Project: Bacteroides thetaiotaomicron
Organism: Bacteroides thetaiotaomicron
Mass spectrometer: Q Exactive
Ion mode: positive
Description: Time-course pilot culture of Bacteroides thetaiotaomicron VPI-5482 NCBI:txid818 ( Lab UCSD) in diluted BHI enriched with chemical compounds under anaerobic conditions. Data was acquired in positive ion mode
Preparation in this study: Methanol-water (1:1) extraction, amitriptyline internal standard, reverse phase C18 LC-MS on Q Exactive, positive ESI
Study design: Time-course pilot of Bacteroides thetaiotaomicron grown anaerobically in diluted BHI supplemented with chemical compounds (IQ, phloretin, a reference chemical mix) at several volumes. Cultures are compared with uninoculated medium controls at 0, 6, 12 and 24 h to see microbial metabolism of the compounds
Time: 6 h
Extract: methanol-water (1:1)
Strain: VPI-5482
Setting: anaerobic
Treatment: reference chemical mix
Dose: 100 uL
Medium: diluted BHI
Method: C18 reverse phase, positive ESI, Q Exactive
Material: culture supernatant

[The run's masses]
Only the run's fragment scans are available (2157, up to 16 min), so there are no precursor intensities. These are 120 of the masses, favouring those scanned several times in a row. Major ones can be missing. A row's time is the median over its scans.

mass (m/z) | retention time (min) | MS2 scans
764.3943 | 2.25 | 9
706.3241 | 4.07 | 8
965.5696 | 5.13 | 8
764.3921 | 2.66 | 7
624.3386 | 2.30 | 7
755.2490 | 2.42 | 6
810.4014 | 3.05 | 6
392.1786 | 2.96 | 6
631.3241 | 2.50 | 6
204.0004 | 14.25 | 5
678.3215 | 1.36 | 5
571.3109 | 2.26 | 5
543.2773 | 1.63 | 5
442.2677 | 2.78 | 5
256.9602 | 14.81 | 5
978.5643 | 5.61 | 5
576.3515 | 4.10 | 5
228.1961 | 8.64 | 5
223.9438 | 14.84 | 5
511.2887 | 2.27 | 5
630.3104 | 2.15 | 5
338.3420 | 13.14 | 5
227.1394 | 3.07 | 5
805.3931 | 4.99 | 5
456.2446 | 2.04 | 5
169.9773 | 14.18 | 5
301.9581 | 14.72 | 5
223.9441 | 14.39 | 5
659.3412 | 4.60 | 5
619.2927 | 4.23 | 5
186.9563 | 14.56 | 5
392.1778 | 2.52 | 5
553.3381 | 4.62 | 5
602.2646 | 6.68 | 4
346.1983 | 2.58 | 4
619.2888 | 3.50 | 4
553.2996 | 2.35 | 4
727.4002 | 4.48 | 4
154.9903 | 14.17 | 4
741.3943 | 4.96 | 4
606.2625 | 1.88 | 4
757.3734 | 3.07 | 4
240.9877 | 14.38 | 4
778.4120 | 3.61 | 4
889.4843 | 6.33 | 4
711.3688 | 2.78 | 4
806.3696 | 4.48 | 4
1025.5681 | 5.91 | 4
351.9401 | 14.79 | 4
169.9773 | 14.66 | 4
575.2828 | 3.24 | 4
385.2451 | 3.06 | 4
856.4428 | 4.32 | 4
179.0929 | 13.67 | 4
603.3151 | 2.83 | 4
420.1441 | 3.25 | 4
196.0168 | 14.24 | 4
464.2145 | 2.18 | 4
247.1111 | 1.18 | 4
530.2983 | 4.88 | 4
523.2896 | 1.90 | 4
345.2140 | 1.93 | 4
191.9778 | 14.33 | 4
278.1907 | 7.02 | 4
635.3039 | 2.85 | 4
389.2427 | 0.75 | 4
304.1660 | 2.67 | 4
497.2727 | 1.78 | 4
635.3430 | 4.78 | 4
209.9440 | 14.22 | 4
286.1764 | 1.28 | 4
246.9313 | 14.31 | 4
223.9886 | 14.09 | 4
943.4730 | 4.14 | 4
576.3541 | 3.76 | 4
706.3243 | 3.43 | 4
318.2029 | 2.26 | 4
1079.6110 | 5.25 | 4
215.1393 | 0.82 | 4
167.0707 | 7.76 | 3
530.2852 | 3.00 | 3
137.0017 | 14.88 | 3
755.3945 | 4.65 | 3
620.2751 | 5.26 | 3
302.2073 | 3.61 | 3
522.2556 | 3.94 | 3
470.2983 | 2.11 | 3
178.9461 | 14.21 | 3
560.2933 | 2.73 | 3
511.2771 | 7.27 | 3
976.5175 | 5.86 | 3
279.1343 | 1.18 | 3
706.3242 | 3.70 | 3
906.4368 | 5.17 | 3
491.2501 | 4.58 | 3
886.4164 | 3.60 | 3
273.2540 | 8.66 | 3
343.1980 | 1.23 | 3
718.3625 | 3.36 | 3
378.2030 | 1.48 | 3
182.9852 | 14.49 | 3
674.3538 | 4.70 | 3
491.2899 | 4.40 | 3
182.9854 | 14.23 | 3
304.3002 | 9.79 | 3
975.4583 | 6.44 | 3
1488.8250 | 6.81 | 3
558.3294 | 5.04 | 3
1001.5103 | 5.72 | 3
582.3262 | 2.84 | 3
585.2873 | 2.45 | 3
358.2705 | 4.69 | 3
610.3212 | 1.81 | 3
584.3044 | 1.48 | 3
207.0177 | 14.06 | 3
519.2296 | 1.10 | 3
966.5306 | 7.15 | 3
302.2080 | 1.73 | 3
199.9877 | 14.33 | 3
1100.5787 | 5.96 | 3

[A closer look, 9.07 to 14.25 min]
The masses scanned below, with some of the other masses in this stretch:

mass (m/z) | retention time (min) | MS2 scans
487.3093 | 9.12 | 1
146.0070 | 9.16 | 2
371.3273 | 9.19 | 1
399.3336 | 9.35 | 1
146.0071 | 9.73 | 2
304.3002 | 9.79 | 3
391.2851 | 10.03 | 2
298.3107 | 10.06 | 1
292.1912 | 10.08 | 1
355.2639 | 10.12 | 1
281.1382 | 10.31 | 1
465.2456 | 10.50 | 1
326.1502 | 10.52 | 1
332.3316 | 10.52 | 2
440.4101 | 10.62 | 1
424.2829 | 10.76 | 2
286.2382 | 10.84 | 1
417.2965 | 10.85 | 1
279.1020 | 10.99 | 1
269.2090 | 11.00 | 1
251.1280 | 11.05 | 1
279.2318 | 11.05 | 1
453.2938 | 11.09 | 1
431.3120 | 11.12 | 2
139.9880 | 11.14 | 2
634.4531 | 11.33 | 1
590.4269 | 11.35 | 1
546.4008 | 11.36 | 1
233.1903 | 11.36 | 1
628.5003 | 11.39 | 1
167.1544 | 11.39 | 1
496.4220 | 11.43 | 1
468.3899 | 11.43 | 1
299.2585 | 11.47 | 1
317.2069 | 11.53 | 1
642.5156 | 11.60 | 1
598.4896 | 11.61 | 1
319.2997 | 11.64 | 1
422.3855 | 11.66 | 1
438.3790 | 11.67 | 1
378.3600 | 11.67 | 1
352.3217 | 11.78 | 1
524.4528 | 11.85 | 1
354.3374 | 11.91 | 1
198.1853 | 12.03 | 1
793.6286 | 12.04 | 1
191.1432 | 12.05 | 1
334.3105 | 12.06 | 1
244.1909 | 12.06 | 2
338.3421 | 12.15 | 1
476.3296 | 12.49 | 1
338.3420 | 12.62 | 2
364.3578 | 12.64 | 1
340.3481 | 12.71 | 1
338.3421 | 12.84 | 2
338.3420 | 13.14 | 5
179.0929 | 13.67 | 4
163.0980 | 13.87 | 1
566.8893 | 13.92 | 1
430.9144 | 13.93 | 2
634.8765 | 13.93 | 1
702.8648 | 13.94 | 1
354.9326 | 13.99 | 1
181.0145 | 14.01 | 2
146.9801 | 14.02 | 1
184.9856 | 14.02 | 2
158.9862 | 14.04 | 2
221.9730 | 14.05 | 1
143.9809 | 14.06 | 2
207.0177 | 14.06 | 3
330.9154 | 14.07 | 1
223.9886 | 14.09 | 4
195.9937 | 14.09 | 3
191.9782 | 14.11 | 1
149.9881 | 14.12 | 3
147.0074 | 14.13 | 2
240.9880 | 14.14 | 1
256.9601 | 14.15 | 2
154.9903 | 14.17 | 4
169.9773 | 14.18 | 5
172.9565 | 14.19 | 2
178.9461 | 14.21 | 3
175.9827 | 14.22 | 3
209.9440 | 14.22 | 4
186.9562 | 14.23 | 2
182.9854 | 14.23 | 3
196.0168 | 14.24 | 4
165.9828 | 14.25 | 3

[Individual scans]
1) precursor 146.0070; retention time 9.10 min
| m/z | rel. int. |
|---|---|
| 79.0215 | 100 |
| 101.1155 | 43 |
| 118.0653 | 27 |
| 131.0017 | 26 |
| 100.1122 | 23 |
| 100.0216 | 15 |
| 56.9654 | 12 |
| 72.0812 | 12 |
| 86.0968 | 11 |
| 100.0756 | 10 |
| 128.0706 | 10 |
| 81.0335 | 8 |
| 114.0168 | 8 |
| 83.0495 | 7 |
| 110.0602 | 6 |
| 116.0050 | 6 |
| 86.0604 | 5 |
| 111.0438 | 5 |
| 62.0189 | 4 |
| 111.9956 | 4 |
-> Unknown.

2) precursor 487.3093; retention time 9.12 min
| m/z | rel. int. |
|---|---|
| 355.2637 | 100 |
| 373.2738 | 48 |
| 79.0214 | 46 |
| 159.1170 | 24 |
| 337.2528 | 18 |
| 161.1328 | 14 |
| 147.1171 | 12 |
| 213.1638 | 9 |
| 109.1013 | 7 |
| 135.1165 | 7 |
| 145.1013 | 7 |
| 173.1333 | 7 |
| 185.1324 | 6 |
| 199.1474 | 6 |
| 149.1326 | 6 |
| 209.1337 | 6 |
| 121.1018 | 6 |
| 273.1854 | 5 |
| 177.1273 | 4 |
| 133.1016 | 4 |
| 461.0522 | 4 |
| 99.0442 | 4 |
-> Ranked ion formulas (unconfirmed): C26H47O6S+, score 0.57. If right, neutral C26H46O6S, [M+H]+. Under C26H47O6S+: peaks explained: 373.2738 C24H37O3+, 355.2637 C24H35O2+, 337.2528 C24H33O+, 213.1638 C16H21+, 209.1337 C16H17+, 199.1474 C15H19+, 185.1324 C14H17+, 177.1273 C12H17O+, 173.1333 C13H17+, 161.1328 C12H17+, 159.1170 C12H15+, 149.1326 C11H17+, 147.1171 C11H15+, 145.1013 C11H13+, 135.1165 C10H15+, 133.1016 C10H13+, 121.1018 C9H13+, 109.1013 C8H13+, 79.0214 C2H7OS+.

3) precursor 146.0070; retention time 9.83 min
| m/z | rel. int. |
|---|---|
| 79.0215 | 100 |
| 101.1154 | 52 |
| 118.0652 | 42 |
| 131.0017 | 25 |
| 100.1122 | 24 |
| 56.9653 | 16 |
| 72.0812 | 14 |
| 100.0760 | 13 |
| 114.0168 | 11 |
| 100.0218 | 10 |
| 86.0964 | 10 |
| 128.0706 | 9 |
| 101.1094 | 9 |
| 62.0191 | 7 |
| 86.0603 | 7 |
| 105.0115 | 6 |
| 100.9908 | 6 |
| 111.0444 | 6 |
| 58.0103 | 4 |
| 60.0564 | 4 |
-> Unassigned.

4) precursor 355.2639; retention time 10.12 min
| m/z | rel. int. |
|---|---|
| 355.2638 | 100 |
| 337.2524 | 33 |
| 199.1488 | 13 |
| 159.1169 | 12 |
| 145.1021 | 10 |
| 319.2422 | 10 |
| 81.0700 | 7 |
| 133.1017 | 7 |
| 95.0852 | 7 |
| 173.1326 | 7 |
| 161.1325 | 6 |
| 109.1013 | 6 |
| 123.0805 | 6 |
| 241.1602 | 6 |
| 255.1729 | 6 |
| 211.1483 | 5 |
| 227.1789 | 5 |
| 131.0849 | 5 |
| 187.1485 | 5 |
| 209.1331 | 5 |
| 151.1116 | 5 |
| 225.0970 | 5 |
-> The ion is C24H35O2+. Class: Steroids and steroid derivatives.
Peaks: 355.2638 = C24H35O2+ precursor; 337.2524 = C24H33O+ (loss of H2O); 319.2422 = C24H31+ (loss of 2 H2O); 227.1789 = C17H23+; 211.1483 = C16H19+; 209.1331 = C16H17+; 199.1488 = C15H19+; 187.1485 = C14H19+; 173.1326 = C13H17+; 161.1325 = C12H17+; 159.1169 = C12H15+; 151.1116 = C10H15O+; 145.1021 = C11H13+; 133.1017 = C10H13+; 131.0849 = C10H11+; 123.0805 = C8H11O+; 109.1013 = C8H13+; 95.0852 = C7H11+; 81.0700 = C6H9+

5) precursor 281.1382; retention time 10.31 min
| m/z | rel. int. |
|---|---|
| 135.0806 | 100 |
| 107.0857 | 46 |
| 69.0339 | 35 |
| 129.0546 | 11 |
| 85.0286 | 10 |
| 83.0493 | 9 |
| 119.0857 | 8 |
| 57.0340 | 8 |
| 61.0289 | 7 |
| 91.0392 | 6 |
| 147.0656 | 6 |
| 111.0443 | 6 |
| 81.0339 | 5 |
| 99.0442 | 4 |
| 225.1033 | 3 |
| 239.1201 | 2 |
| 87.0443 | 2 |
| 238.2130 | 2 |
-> The ion is C15H21O5+.
Peaks: 147.0656 = C6H11O4+; 135.0806 = C9H11O+; 129.0546 = C6H9O3+; 119.0857 = C9H11+; 111.0443 = C6H7O2+; 107.0857 = C8H11+; 91.0392 = C3H7O3+; 85.0286 = C4H5O2+; 83.0493 = C5H7O+; 81.0339 = C5H5O+; 69.0339 = C4H5O+; 61.0289 = C2H5O2+; 57.0340 = C3H5O+
Structure candidates for C15H22O6 [M+H-H2O]+, most likely first: Cc1ccc(C2OC(CO)C(O)C(C(O)CO)O2)cc1C: 0.27; Cc1ccc(C2OCC(O)C(C(O)C(O)CO)O2)cc1C: 0.09; Cc1ccc(C2OCC(O)C(C(O)C(O)CO)O2)c(C)c1: 0.07; not listed: 0.57

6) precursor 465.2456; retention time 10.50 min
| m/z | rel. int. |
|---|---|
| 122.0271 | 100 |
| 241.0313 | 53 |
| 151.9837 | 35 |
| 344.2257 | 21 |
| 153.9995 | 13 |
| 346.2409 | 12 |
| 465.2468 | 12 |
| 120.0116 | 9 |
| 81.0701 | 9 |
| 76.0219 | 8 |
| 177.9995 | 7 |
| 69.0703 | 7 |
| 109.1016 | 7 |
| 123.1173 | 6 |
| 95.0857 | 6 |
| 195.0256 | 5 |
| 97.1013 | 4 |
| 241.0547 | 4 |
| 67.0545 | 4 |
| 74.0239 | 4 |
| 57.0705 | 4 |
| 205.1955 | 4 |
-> Likely formula C21H40N2O5S2 ([M+H]+, ion C21H41N2O5S2+). Class: Carboxylic acids and derivatives.
Peaks: 465.2468 = C21H41N2O5S2+ precursor; 346.2409 = C18H36NO3S+; 344.2257 = C18H34NO3S+; 177.9995 = C5H8NO2S2+; 153.9995 = C3H8NO2S2+; 151.9837 = C3H6NO2S2+; 123.1173 = C9H15+; 122.0271 = C3H8NO2S+; 120.0116 = C3H6NO2S+; 109.1016 = C8H13+; 97.1013 = C7H13+; 95.0857 = C7H11+; 81.0701 = C6H9+; 76.0219 = C2H6NS+; 69.0703 = C5H9+; 67.0545 = C5H7+
Structure candidates for C21H40N2O5S2 [M+H]+, most likely first: CCCCCCCCCCCCCCC(=O)NC(CSSCC(N)C(=O)O)C(=O)O: 0.45; not listed: 0.55

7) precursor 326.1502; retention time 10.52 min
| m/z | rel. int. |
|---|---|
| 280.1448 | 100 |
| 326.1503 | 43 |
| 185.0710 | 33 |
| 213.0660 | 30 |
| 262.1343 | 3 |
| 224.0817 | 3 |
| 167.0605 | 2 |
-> Likely formula C18H19N3O3 ([M+H]+, ion C18H20N3O3+).
Peaks: 326.1503 = C18H20N3O3+ precursor; 280.1448 = C17H18N3O+ (loss of CH2O2); 213.0660 = C12H9N2O2+; 185.0710 = C11H9N2O+
Structure candidates for C18H19N3O3 [M+H]+, most likely first: CCC(C)C(NC(=O)c1cc2c(cn1)[nH]c1ccccc12)C(=O)O: 0.05; CC(C)CC(NC(=O)c1nccc2c1[nH]c1ccccc12)C(=O)O (in silico): 0.04; CC(C)CC(NC(=O)c1cc2c(cn1)[nH]c1ccccc12)C(=O)O: 0.03; not listed: 0.88

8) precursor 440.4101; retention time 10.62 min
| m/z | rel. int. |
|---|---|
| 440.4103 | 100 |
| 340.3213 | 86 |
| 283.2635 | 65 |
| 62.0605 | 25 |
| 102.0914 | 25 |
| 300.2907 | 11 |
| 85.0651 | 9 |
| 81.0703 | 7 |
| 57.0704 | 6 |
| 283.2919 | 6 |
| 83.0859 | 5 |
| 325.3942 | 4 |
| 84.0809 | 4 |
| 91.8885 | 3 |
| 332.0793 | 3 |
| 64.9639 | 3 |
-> Likely formula C27H53NO3 ([M+H]+, ion C27H54NO3+). Class: Fatty Acyls.
Peaks: 440.4103 = C27H54NO3+ precursor; 340.3213 = C21H42NO2+; 300.2907 = C18H38NO2+; 283.2635 = C18H35O2+; 102.0914 = C5H12NO+; 85.0651 = C5H9O+; 84.0809 = C5H10N+; 83.0859 = C6H11+; 81.0703 = C6H9+; 62.0605 = C2H8NO+; 57.0704 = C4H9+
Structure candidates for C27H53NO3 [M+H]+, most likely first: CCCCCCCCCCCCCCCC(=O)OCCN1C(C)(C)CC(O)CC1(C)C (in silico): 0.20; not listed: 0.80

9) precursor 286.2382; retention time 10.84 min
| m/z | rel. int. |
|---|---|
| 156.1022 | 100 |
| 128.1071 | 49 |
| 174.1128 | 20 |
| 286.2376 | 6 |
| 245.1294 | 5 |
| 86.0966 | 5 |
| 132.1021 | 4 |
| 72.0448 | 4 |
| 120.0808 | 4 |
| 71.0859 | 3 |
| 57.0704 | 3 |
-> Likely formula C16H31NO3 ([M+H]+, ion C16H32NO3+). Class: Carboxylic acids and derivatives.
Peaks: 286.2376 = C16H32NO3+ precursor; 174.1128 = C8H16NO3+; 156.1022 = C8H14NO2+; 132.1021 = C6H14NO2+; 128.1071 = C7H14NO+; 86.0966 = C5H12N+
Structure candidates for C16H31NO3 [M+H]+, most likely first: Leu-C10:0, CCCCCCCCCC(=O)NC(CC(C)C)C(=O)O: 0.40; not listed: 0.60

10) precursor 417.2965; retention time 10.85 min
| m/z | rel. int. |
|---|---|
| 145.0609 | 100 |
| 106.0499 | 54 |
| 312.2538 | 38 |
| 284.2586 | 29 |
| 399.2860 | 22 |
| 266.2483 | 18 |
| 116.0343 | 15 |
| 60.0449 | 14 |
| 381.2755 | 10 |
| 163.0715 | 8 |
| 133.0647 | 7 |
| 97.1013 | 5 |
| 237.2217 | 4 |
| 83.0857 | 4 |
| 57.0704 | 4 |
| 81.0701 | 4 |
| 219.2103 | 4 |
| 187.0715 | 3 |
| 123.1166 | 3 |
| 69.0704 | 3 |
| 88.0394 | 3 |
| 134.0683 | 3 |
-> Likely formula C21H40N2O6 ([M+H]+, ion C21H41N2O6+). Class: Carboxylic acids and derivatives.
Peaks: 399.2860 = C21H39N2O5+ (loss of H2O); 381.2755 = C21H37N2O4+ (loss of 2 H2O); 312.2538 = C18H34NO3+; 284.2586 = C17H34NO2+; 266.2483 = C17H32NO+; 237.2217 = C16H29O+; 163.0715 = C5H11N2O4+; 145.0609 = C5H9N2O3+; 133.0647 = C9H9O+; 116.0343 = C4H6NO3+; 106.0499 = C3H8NO3+; 97.1013 = C7H13+; 83.0857 = C6H11+; 60.0449 = C2H6NO+; 57.0704 = C4H9+
Structure candidates for C21H40N2O6 [M+H]+, most likely first: CCCCCCCCCCCCCC(O)CC(=O)NCC(=O)NC(CO)C(=O)O (in silico): 0.15; CC(C)CCCCCCCCCCC(O)CC(=O)NCC(=O)NC(CO)C(=O)O (in silico): 0.06; not listed: 0.79

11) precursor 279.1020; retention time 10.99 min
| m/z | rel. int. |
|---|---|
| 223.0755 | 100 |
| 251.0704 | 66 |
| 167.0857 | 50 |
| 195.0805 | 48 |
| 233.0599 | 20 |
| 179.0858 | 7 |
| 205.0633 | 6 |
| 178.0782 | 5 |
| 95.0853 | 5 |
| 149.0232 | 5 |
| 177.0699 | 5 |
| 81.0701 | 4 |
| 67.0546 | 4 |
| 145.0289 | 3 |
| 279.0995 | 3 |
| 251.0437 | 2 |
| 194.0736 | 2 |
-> The ion is C18H15O3+.
Peaks: 279.0995 = C18H15O3+ precursor; 251.0704 = C16H11O3+ (loss of C2H4); 233.0599 = C16H9O2+ (loss of C2H6O); 223.0755 = C15H11O2+ (loss of C3H4O); 195.0805 = C14H11O+ (loss of C4H4O2); 179.0858 = C14H11+; 177.0699 = C14H9+; 167.0857 = C13H11+; 149.0232 = C8H5O3+

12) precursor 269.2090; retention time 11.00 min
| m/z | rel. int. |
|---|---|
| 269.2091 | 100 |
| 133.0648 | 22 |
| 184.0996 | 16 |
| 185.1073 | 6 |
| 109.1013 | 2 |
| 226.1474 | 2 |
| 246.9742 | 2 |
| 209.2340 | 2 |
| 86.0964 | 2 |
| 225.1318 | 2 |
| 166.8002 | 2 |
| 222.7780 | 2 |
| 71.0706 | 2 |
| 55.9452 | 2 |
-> Not annotated.

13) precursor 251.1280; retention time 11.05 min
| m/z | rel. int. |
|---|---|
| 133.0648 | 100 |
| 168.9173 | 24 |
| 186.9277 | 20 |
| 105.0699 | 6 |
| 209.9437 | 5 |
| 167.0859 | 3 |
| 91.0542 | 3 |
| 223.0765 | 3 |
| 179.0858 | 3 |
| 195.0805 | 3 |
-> The ion is C14H19O4+.
Peaks: 133.0648 = C9H9O+; 105.0699 = C8H9+

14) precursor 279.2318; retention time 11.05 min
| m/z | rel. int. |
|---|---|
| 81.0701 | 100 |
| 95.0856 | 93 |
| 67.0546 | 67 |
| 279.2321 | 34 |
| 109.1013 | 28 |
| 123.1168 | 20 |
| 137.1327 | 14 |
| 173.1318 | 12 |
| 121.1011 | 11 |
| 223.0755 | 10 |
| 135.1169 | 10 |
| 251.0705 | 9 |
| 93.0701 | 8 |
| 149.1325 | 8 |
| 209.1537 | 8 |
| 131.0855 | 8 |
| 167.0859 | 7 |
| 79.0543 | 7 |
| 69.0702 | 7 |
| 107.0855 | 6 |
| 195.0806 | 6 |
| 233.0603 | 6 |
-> The ion is C18H31O2+. Class: Fatty Acyls.
Peaks: 279.2321 = C18H31O2+ precursor; 209.1537 = C13H21O2+ (loss of C5H10); 149.1325 = C11H17+; 137.1327 = C10H17+; 135.1169 = C10H15+; 131.0855 = C10H11+; 123.1168 = C9H15+; 121.1011 = C9H13+; 109.1013 = C8H13+; 107.0855 = C8H11+; 95.0856 = C7H11+; 93.0701 = C7H9+; 81.0701 = C6H9+; 79.0543 = C6H7+; 69.0702 = C5H9+; 67.0546 = C5H7+

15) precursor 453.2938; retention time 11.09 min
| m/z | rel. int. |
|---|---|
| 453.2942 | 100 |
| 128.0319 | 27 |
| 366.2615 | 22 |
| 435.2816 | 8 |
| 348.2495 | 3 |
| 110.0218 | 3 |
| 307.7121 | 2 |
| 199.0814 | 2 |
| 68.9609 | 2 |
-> Likely formula C22H42N2O6 ([M+Na]+, ion C22H42N2NaO6+). Class: Carboxylic acids and derivatives.
Peaks: 453.2942 = C22H42N2NaO6+ precursor; 366.2615 = C19H37NNaO4+ (loss of C3H5NO2); 128.0319 = C3H7NNaO3+; 110.0218 = C3H5NNaO2+
Structure candidates for C22H42N2O6 [M+Na]+, most likely first: N-3-hydroxy-13-methyl-hexadecanoyl glycyl-serine, CC(C)CCCCCCCCCCCC(O)CC(=O)NCC(=O)NC(CO)C(=O)O: 0.44; CCCCCCCCCCCCCCC(O)CC(=O)NCC(=O)NC(CO)C(=O)O (in silico): 0.05; not listed: 0.51

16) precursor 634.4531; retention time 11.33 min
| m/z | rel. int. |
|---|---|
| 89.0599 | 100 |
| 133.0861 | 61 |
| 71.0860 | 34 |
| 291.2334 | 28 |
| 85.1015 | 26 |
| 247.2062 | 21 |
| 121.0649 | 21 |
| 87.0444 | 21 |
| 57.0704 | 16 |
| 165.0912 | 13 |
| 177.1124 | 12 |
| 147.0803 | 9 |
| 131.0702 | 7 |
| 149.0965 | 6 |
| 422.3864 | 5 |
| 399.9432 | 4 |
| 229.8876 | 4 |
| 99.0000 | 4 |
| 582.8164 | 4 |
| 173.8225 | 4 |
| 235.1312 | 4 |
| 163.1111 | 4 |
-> Level 2: Nonoxynol-9 | C33H60O10 | [M+NH4]+ | CCCCCCCCCc1ccc(OCCOCCOCCOCCOCCOCCOCCOCCOCCO)cc1. (Phenol ethers).
Peaks: 247.2062 = C17H27O+ from *CCOc1ccc(CCCCCCCCC)cc1; 177.1124 = C8H17O4+ from *CCOCCOCCOCCO; 165.0912 = C10H13O2+; 163.1111 = C11H15O+; 149.0965 = C10H13O+; 147.0803 = C10H11O+; 133.0861 = C6H13O3+ from *CCOCCOCCO; 131.0702 = C6H11O3+; 121.0649 = C8H9O+; 89.0599 = C4H9O2+ from *CCOCCO; 87.0444 = C4H7O2+; 85.1015 = C6H13+ from *CCCCCC; 71.0860 = C5H11+ from *CCCCC; 57.0704 = C4H9+ from *CCCC

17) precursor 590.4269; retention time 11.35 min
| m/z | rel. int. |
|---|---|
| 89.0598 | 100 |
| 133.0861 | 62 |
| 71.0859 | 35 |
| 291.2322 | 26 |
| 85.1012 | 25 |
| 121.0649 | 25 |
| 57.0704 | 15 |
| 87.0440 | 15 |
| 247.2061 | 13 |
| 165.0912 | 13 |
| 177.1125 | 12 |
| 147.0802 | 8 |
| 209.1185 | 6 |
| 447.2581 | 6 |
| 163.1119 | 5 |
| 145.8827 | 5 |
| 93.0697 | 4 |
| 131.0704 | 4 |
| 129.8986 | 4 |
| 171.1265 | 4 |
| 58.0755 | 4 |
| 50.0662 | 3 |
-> Likely formula C31H56O9 ([M+NH4]+, ion C31H60NO9+). Class: Phenol ethers.
Peaks: 447.2581 = C22H39O9+; 291.2322 = C19H31O2+; 247.2061 = C17H27O+; 165.0912 = C10H13O2+; 163.1119 = C11H15O+; 147.0802 = C10H11O+; 131.0704 = C6H11O3+; 121.0649 = C8H9O+; 93.0697 = C7H9+; 87.0440 = C4H7O2+; 85.1012 = C6H13+; 71.0859 = C5H11+; 57.0704 = C4H9+
Structure candidates for C31H56O9 [M+NH4]+, most likely first: CCCCCCCCCc1ccc(OCCOCCOCCOCCOCCOCCOCCOCCO)cc1: 0.42; CCCCCCC(C)(C)c1ccc(OCCOCCOCCOCCOCCOCCOCCOCCO)cc1: 0.07; CCC(C)CCC(CC)c1ccc(OCCOCCOCCOCCOCCOCCOCCOCCO)cc1: 0.03; not listed: 0.48

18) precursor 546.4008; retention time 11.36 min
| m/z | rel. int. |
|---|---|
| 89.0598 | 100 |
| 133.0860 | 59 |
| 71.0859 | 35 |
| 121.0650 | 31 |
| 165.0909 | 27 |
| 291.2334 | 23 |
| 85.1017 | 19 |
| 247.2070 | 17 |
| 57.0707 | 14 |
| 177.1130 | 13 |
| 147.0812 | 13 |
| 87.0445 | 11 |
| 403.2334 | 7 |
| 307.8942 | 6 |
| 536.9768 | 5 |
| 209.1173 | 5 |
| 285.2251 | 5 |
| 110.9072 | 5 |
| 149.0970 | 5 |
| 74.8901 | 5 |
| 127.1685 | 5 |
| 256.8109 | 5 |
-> Likely formula C29H52O8 ([M+NH4]+, ion C29H56NO8+). Class: Phenol ethers.
Peaks: 403.2334 = C20H35O8+; 209.1173 = C12H17O3+; 165.0909 = C10H13O2+; 149.0970 = C10H13O+; 147.0812 = C10H11O+; 121.0650 = C8H9O+; 87.0445 = C4H7O2+; 85.1017 = C6H13+; 71.0859 = C5H11+; 57.0707 = C4H9+
Structure candidates for C29H52O8 [M+NH4]+, most likely first: CCCCCCCCCc1ccc(OCCOCCOCCOCCOCCOCCOCCO)cc1: 0.49; CCCCCCC(C)(C)c1ccc(OCCOCCOCCOCCOCCOCCOCCO)cc1: 0.06; CCC(C)CCC(CC)c1ccc(OCCOCCOCCOCCOCCOCCOCCO)cc1: 0.05; CC(C)CCCCCCc1ccc(OCCOCCOCCOCCOCCOCCOCCO)cc1: 0.03; not listed: 0.37

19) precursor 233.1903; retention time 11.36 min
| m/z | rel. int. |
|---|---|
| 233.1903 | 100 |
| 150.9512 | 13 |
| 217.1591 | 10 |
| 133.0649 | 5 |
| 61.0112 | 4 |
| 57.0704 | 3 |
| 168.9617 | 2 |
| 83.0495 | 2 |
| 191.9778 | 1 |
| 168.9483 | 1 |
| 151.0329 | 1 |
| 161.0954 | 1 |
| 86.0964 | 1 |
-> Ion formula probably C16H25O+. This spectrum alone may not be enough to confirm it.
Peaks: 233.1903 = C16H25O+ precursor; 217.1591 = C15H21O+ (loss of CH4); 161.0954 = C11H13O+ (loss of C5H12); 133.0649 = C9H9O+; 83.0495 = C5H7O+; 57.0704 = C4H9+
Structure candidates for C16H24O [M+H]+, most likely first: 1-(3,5-ditert-butylphenyl)ethanone, CC(=O)c1cc(C(C)(C)C)cc(C(C)(C)C)c1: 0.12; 2,6-ditert-butyl-4-ethenylphenol, C=Cc1cc(C(C)(C)C)c(O)c(C(C)(C)C)c1: 0.08; not listed: 0.80

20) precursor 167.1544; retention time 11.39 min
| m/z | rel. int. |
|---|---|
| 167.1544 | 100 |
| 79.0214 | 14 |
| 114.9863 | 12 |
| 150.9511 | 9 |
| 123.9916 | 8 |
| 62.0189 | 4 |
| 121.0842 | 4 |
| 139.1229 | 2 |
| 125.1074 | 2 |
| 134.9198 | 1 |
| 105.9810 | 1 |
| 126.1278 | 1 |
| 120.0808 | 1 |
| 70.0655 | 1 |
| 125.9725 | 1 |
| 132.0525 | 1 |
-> Ion formula probably C10H19N2+. This spectrum alone may not be enough to confirm it.

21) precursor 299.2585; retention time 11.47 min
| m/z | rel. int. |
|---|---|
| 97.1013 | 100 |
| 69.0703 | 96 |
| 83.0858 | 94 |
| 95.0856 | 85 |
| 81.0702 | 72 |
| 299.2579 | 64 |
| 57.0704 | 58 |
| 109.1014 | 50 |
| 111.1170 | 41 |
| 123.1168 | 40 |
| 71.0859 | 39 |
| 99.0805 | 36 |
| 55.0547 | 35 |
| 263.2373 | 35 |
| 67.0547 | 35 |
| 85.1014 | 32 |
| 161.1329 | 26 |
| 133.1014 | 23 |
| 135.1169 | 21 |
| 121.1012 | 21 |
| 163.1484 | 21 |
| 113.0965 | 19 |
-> The ion is C18H35O3+.
Peaks: 299.2579 = C18H35O3+ precursor; 263.2373 = C18H31O+ (loss of 2 H2O); 163.1484 = C12H19+; 161.1329 = C12H17+; 135.1169 = C10H15+; 133.1014 = C10H13+; 123.1168 = C9H15+; 121.1012 = C9H13+; 113.0965 = C7H13O+; 111.1170 = C8H15+; 109.1014 = C8H13+; 99.0805 = C6H11O+; 97.1013 = C7H13+; 95.0856 = C7H11+; 85.1014 = C6H13+; 83.0858 = C6H11+; 81.0702 = C6H9+; 71.0859 = C5H11+; 69.0703 = C5H9+; 67.0547 = C5H7+; 57.0704 = C4H9+; 55.0547 = C4H7+

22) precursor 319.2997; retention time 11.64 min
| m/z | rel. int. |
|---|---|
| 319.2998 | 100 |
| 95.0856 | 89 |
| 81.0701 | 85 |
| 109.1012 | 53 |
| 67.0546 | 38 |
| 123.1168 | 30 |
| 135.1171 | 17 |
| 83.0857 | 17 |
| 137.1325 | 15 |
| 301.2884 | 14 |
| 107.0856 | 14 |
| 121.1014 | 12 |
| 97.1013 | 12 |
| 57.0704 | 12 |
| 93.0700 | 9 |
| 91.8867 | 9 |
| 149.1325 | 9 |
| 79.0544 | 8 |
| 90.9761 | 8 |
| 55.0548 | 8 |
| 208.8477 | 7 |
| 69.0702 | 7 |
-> The ion is C22H39O+. Class: Fatty Acyls.
Peaks: 319.2998 = C22H39O+ precursor; 301.2884 = C22H37+ (loss of H2O); 149.1325 = C11H17+; 137.1325 = C10H17+; 135.1171 = C10H15+; 123.1168 = C9H15+; 121.1014 = C9H13+; 109.1012 = C8H13+; 107.0856 = C8H11+; 97.1013 = C7H13+; 95.0856 = C7H11+; 93.0700 = C7H9+; 83.0857 = C6H11+; 81.0701 = C6H9+; 79.0544 = C6H7+; 69.0702 = C5H9+; 67.0546 = C5H7+; 57.0704 = C4H9+; 55.0548 = C4H7+

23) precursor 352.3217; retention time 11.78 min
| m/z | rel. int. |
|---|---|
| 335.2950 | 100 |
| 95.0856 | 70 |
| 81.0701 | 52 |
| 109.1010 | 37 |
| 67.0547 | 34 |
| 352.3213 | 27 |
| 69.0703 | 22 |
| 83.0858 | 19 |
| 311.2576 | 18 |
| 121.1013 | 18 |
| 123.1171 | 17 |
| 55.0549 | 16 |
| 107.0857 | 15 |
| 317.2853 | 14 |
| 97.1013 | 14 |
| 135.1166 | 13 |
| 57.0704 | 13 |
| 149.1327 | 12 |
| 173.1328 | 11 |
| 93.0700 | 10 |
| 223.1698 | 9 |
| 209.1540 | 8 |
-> The ion is C22H42NO2+.
Peaks: 352.3213 = C22H42NO2+ precursor; 335.2950 = C22H39O2+ (loss of NH3); 223.1698 = C14H23O2+; 209.1540 = C13H21O2+; 173.1328 = C13H17+; 149.1327 = C11H17+; 135.1166 = C10H15+; 123.1171 = C9H15+; 121.1013 = C9H13+; 109.1010 = C8H13+; 107.0857 = C8H11+; 97.1013 = C7H13+; 95.0856 = C7H11+; 93.0700 = C7H9+; 83.0858 = C6H11+; 81.0701 = C6H9+; 69.0703 = C5H9+; 67.0547 = C5H7+; 57.0704 = C4H9+; 55.0549 = C4H7+

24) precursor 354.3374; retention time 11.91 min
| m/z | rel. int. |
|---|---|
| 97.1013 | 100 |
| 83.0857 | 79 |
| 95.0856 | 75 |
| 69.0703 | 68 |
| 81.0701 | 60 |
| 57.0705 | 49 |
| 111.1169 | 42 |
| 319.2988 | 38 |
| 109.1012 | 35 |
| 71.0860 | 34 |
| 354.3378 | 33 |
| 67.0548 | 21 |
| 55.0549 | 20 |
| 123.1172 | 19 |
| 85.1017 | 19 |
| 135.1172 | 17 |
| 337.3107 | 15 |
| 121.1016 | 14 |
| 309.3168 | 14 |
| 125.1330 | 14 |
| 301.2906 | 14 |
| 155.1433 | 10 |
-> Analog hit: FA 22:1 amide | [M+H]+ | delta +15.9949 | +O. So [M+H]+ of C22H43NO2. Most simply an extra oxygen (hydroxylated or oxidized form), position undetermined. The scaffold is a hypothesis.
Peaks: 354.3378 = C22H44NO2+ precursor; 337.3107 = C22H41O2+ (loss of NH3); 319.2988 = C22H39O+ (loss of H2O + NH3); 135.1172 = C10H15+; 125.1330 = C9H17+; 123.1172 = C9H15+; 121.1016 = C9H13+; 111.1169 = C8H15+; 109.1012 = C8H13+; 97.1013 = C7H13+; 95.0856 = C7H11+; 85.1017 = C6H13+; 83.0857 = C6H11+; 81.0701 = C6H9+; 71.0860 = C5H11+; 69.0703 = C5H9+; 67.0548 = C5H7+; 57.0705 = C4H9+; 55.0549 = C4H7+

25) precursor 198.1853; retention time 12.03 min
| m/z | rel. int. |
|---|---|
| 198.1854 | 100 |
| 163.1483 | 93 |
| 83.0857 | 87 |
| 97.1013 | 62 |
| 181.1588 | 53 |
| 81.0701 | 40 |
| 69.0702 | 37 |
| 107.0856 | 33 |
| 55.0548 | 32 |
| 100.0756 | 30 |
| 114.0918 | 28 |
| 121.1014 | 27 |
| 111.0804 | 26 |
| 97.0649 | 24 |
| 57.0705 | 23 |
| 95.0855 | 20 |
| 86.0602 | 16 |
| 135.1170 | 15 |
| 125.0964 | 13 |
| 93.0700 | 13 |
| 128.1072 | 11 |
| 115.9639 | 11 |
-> The ion is C12H24NO+. Possibly formed in the source.
Peaks: 198.1854 = C12H24NO+ precursor; 181.1588 = C12H21O+ (loss of NH3); 163.1483 = C12H19+ (loss of H2O + NH3); 135.1170 = C10H15+; 128.1072 = C7H14NO+ (loss of C5H10); 125.0964 = C8H13O+ (loss of C4H11N); 121.1014 = C9H13+; 114.0918 = C6H12NO+ (loss of C6H12); 111.0804 = C7H11O+ (loss of C5H13N); 107.0856 = C8H11+; 100.0756 = C5H10NO+ (loss of C7H14); 97.1013 = C7H13+; 97.0649 = C6H9O+; 95.0855 = C7H11+; 93.0700 = C7H9+; 86.0602 = C4H8NO+; 83.0857 = C6H11+; 81.0701 = C6H9+; 69.0702 = C5H9+; 57.0705 = C4H9+; 55.0548 = C4H7+

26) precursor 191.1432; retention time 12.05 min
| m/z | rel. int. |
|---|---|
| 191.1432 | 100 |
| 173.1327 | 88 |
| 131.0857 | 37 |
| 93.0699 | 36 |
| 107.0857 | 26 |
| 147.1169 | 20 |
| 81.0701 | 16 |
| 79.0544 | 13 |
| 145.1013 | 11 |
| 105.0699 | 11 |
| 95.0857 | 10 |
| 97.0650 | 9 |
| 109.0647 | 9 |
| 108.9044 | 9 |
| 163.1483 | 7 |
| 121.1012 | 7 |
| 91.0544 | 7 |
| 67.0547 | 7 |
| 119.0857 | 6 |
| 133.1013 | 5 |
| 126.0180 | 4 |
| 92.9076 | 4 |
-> The ion is C13H19O+.
Peaks: 191.1432 = C13H19O+ precursor; 173.1327 = C13H17+ (loss of H2O); 163.1483 = C12H19+ (loss of CO); 147.1169 = C11H15+ (loss of C2H4O); 145.1013 = C11H13+ (loss of C2H6O); 133.1013 = C10H13+ (loss of C3H6O); 131.0857 = C10H11+ (loss of C3H8O); 121.1012 = C9H13+ (loss of C4H6O); 119.0857 = C9H11+ (loss of C4H8O); 109.0647 = C7H9O+ (loss of C6H10); 107.0857 = C8H11+ (loss of C5H8O); 105.0699 = C8H9+ (loss of C5H10O); 97.0650 = C6H9O+ (loss of C7H10); 95.0857 = C7H11+ (loss of C6H8O); 93.0699 = C7H9+ (loss of C6H10O); 91.0544 = C7H7+; 81.0701 = C6H9+; 79.0544 = C6H7+; 67.0547 = C5H7+

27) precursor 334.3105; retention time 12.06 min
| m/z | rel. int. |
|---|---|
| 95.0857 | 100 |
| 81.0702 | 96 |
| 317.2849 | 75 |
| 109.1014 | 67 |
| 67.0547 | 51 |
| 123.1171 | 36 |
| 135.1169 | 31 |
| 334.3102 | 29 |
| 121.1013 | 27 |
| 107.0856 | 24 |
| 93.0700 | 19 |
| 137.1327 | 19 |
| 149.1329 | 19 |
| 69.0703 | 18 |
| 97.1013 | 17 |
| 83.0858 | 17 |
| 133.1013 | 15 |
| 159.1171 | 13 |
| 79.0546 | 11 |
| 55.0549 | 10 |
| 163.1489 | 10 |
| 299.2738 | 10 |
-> The ion is C22H40NO+. Class: Fatty Acyls.
Peaks: 334.3102 = C22H40NO+ precursor; 317.2849 = C22H37O+ (loss of NH3); 299.2738 = C22H35+ (loss of H2O + NH3); 163.1489 = C12H19+; 159.1171 = C12H15+; 149.1329 = C11H17+; 137.1327 = C10H17+; 135.1169 = C10H15+; 133.1013 = C10H13+; 123.1171 = C9H15+; 121.1013 = C9H13+; 109.1014 = C8H13+; 107.0856 = C8H11+; 97.1013 = C7H13+; 95.0857 = C7H11+; 93.0700 = C7H9+; 83.0858 = C6H11+; 81.0702 = C6H9+; 79.0546 = C6H7+; 69.0703 = C5H9+; 67.0547 = C5H7+; 55.0549 = C4H7+

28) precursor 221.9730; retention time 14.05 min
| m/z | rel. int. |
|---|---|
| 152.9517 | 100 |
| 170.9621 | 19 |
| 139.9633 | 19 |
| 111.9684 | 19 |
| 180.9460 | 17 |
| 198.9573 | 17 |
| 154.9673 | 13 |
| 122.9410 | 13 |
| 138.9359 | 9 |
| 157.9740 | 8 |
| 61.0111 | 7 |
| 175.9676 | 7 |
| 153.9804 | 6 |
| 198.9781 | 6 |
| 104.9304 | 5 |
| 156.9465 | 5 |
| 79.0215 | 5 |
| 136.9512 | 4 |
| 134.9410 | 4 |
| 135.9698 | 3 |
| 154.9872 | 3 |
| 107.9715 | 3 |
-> Reads as inorganic or metal-containing ion.

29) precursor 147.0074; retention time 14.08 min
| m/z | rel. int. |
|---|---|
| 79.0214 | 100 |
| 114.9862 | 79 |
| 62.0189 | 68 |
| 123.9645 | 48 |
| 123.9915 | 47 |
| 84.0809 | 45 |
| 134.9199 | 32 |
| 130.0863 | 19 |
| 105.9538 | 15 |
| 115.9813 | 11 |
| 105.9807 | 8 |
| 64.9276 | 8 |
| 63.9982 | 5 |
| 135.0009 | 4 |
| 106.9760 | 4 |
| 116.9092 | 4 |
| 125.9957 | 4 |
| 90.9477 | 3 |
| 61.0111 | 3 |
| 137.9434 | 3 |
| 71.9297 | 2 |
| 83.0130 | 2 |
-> Unknown.

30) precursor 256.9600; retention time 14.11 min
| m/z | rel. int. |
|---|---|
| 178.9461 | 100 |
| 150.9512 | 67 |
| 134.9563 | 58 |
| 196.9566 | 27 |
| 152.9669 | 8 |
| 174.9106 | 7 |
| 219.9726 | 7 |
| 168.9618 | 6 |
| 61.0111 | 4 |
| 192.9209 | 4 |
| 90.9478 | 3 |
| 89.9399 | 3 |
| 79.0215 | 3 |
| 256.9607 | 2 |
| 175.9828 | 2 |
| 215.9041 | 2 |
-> Reads as inorganic or metal-containing ion.

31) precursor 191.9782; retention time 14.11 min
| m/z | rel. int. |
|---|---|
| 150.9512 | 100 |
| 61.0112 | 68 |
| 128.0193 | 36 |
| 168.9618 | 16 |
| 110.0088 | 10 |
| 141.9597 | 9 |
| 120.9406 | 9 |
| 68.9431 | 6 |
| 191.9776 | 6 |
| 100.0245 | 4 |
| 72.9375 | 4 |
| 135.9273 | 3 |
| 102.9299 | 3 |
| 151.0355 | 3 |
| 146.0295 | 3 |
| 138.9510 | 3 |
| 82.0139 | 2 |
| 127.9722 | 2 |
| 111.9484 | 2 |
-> Reads as inorganic or metal-containing ion.

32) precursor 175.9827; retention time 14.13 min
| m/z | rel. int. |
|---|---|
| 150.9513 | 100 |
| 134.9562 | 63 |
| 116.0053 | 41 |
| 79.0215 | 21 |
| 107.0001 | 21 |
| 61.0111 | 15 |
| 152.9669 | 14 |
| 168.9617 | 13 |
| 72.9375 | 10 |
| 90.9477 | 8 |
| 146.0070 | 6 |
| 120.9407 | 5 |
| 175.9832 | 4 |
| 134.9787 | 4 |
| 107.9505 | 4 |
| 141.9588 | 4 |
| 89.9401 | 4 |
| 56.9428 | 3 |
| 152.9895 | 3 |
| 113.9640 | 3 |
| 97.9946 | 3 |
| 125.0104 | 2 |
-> Reads as inorganic or metal-containing ion.

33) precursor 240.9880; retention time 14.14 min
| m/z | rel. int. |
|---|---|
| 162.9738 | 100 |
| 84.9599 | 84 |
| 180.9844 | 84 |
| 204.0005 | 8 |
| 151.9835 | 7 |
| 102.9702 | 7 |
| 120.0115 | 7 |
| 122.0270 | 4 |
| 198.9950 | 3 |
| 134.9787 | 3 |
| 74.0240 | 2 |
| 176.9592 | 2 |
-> Reads as inorganic or metal-containing ion.

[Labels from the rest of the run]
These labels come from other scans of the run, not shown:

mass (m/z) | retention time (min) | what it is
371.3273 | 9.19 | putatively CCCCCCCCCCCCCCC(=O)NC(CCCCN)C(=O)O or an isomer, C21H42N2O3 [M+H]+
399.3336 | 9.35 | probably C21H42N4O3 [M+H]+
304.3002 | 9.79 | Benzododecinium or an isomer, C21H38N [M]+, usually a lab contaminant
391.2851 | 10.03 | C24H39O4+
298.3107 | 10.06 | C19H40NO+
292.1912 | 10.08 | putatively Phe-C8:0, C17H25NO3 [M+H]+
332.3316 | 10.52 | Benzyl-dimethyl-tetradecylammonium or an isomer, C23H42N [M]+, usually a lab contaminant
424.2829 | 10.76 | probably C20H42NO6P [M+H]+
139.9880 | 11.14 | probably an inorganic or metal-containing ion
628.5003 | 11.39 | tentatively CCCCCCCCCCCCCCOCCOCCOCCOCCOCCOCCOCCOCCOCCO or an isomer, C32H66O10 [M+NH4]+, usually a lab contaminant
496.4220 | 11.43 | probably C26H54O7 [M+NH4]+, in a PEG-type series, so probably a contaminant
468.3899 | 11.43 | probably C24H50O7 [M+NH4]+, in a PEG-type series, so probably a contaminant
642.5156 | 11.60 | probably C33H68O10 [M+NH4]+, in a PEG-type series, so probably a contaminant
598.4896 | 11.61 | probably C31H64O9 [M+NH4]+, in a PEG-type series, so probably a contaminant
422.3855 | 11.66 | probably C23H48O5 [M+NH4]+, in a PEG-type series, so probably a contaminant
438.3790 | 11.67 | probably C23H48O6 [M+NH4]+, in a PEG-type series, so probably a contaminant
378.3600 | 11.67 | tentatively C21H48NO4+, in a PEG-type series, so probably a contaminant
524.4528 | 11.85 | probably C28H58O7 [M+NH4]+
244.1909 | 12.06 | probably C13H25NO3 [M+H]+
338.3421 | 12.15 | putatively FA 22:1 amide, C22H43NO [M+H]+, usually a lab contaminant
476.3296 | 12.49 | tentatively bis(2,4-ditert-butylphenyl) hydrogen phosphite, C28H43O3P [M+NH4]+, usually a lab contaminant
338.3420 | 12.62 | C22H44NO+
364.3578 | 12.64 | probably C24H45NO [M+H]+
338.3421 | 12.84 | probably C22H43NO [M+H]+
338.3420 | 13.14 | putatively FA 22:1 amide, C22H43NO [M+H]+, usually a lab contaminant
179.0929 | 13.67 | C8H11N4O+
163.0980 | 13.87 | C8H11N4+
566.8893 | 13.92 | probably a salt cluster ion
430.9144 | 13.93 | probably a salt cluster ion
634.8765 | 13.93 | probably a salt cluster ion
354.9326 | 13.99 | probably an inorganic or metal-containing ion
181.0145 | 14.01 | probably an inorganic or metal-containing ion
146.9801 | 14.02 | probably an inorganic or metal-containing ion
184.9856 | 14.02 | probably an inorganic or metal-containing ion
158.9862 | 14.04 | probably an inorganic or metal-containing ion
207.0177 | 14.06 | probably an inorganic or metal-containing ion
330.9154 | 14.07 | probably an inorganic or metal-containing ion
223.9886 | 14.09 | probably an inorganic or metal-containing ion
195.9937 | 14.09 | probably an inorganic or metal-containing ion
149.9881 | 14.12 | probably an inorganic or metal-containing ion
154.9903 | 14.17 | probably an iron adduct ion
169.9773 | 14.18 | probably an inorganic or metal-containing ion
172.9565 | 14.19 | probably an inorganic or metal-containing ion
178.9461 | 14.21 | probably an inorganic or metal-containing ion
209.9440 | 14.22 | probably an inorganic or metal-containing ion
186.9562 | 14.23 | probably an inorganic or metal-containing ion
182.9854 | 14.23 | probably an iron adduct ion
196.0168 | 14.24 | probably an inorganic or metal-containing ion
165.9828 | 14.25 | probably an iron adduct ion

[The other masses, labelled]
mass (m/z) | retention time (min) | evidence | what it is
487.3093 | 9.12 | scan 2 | unassigned
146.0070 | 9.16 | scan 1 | unassigned
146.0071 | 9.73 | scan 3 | unassigned
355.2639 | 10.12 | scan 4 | C24H35O2+
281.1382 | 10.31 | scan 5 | C15H21O5+
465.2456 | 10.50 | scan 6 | probably C21H40N2O5S2 [M+H]+
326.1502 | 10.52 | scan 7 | probably C18H19N3O3 [M+H]+
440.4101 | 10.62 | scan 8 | probably C27H53NO3 [M+H]+
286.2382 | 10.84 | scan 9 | probably C16H31NO3 [M+H]+
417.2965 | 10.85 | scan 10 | probably C21H40N2O6 [M+H]+
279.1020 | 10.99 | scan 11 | C18H15O3+
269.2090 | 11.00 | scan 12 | unassigned
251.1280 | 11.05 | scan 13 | C14H19O4+
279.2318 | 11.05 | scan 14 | C18H31O2+
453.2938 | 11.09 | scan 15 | probably C22H42N2O6 [M+Na]+
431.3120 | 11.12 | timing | probably [M+H]+ of the molecule that gives 453.2938 (C22H42N2O6)
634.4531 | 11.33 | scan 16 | putatively Nonoxynol-9, C33H60O10 [M+NH4]+, usually a lab contaminant
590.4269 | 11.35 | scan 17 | probably C31H56O9 [M+NH4]+, in a PEG-type series, so probably a contaminant
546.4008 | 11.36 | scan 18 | probably C29H52O8 [M+NH4]+, in a PEG-type series, so probably a contaminant
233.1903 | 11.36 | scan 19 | tentatively C16H25O+
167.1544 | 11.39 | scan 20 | tentatively C10H19N2+
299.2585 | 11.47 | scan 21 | C18H35O3+
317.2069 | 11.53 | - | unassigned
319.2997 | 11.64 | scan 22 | C22H39O+
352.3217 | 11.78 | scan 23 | C22H42NO2+
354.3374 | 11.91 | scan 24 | probably C22H43NO2 [M+H]+
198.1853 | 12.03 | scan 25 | C12H24NO+
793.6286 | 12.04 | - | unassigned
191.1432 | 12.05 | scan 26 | C13H19O+
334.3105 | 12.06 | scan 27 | C22H40NO+
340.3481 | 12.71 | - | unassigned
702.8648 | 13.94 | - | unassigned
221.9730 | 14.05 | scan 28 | probably an inorganic or metal-containing ion
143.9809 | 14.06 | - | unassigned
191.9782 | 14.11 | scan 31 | probably an inorganic or metal-containing ion
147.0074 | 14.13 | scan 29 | unassigned
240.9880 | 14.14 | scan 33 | probably an inorganic or metal-containing ion
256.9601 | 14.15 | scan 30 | probably an inorganic or metal-containing ion
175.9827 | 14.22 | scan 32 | probably an inorganic or metal-containing ion

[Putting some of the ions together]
- At 11.09 min, 2 masses probably come from one molecule, C22H42N2O6: 453.2938 [M+Na]+ and 431.3120 [M+H]+.